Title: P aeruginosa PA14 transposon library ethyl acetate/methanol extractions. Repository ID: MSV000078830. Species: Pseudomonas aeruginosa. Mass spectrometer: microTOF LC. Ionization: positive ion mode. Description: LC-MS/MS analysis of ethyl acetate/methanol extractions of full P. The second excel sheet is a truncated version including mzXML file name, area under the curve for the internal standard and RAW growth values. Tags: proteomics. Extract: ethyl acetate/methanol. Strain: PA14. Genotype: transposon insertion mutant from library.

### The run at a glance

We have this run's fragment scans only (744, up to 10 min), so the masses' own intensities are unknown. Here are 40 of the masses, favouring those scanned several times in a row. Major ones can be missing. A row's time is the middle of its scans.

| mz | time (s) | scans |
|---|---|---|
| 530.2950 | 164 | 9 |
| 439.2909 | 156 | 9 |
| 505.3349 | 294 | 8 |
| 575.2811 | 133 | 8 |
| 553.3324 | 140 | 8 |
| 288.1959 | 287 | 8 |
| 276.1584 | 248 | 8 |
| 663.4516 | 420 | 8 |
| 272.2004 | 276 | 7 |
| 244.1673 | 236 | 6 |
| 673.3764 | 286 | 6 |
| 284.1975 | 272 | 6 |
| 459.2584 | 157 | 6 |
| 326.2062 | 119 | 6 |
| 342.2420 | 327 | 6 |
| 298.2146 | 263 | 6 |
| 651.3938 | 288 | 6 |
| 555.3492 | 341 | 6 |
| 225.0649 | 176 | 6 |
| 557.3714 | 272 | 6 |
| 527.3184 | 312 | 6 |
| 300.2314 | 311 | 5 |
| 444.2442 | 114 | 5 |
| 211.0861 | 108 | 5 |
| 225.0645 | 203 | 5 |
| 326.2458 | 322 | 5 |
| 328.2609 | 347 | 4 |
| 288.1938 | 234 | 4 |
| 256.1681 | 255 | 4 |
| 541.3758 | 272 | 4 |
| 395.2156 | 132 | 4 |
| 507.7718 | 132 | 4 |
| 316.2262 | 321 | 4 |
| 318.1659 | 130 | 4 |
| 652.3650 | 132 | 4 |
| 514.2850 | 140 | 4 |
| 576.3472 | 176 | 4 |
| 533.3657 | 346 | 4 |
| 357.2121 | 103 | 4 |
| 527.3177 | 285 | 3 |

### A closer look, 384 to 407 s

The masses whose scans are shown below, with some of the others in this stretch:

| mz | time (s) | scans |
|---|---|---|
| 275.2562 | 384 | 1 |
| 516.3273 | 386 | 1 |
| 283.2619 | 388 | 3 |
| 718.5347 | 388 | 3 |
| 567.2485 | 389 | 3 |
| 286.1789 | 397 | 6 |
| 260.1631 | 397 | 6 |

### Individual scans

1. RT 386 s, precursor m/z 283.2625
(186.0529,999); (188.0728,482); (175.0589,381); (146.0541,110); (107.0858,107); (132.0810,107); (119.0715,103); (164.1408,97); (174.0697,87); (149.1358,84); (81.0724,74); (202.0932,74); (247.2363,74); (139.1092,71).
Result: Best ion formula, uncertain: C18H35O2+. A better scan would help confirm this. Much of the strong signal is not assigned to this ion.

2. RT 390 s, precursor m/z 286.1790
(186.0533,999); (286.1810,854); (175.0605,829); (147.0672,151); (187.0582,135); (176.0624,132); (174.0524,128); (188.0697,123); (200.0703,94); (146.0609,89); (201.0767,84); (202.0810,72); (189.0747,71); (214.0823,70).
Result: Reads as calcium adduct ion (CaC15H29NNa+).

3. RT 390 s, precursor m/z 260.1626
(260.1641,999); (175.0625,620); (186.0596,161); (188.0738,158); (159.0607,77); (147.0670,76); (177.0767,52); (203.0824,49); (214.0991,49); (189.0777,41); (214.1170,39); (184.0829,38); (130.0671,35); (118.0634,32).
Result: Tentatively 2-heptyl-3-hydroxy-4(1H)-Quinolone, CCCCCCCc1nc2ccccc2c(O)c1O (C16H21NO2, [M+H]+).
Candidates for C16H21NO2 [M+H]+, with the chance of each:
53% 2-heptyl-3-hydroxy-4(1H)-Quinolone, CCCCCCCc1nc2ccccc2c(O)c1O
47% other
Fragment ions:
118.0634: C8H8N+
260.1641: C16H22NO2+ precursor

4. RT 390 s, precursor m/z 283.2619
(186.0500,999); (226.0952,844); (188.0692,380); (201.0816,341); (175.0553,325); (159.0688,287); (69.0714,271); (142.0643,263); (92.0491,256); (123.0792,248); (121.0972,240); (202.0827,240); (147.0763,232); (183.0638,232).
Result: Best ion formula, uncertain: C18H35O2+. A better scan would help confirm this. Much of the strong signal is not assigned to this ion.

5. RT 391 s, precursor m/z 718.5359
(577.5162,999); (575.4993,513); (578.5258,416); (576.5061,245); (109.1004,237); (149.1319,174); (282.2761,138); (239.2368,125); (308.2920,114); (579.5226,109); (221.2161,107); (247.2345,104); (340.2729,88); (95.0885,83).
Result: C39H77NO8P+; most likely C39H76NO8P as [M+H]+. No structure assigned. Class: Glycerophospholipids.
Fragment ions:
109.1004: C8H13+
149.1319: C11H17+
239.2368: C16H31O+
282.2761: C18H36NO+
308.2920: C20H38NO+
576.5061: C33H71NO4P+
577.5162: C37H69O4+
578.5258: C33H73NO4P+

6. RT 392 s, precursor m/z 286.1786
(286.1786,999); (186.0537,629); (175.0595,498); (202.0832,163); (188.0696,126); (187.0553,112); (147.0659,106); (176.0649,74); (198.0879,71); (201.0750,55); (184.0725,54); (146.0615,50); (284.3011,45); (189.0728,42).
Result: Reads as calcium adduct ion (CaC15H29NNa+).

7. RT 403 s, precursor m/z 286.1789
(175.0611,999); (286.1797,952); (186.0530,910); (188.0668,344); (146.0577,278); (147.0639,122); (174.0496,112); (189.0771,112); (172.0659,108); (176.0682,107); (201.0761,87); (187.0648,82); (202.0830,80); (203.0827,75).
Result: Best ion formula, uncertain: C18H24NO2+. A better scan would help confirm this.
Candidates for C18H23NO2 [M+H]+, with the chance of each:
22% 1-hydroxy-2-[(E)-non-2-enyl]quinolin-4-one, CCCCCCC=CCc1cc(=O)c2ccccc2n1O
22% 1-hydroxy-2-(non-1-en-1-yl)quinolin-4-one, CCCCCCCC=Cc1cc(=O)c2ccccc2n1O
56% other
Fragment ions:
186.0530: C11H8NO2+
286.1797: C18H24NO2+ precursor

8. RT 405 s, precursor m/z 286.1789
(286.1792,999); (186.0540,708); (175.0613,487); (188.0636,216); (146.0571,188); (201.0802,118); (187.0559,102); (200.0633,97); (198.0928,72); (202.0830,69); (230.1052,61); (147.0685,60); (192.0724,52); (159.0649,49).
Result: Best ion formula, uncertain: C18H24NO2+.
Fragment ions:
186.0540: C11H8NO2+
198.0928: C13H12NO+ loss of C5H12O
286.1792: C18H24NO2+ precursor

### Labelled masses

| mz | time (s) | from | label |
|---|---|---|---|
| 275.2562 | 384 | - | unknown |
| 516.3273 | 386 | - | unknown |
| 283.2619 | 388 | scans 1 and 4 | tentatively C18H35O2+ (the spectrum may be mixed) |
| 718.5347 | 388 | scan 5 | probably C39H76NO8P [M+H]+ |
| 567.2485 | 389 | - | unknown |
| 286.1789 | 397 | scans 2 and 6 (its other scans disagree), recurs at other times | probably a calcium adduct ion (perhaps background, or a peak's tail) |
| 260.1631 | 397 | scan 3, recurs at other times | tentatively 2-heptyl-3-hydroxy-4(1H)-Quinolone, C16H21NO2 [M+H]+ (perhaps background, or a peak's tail) |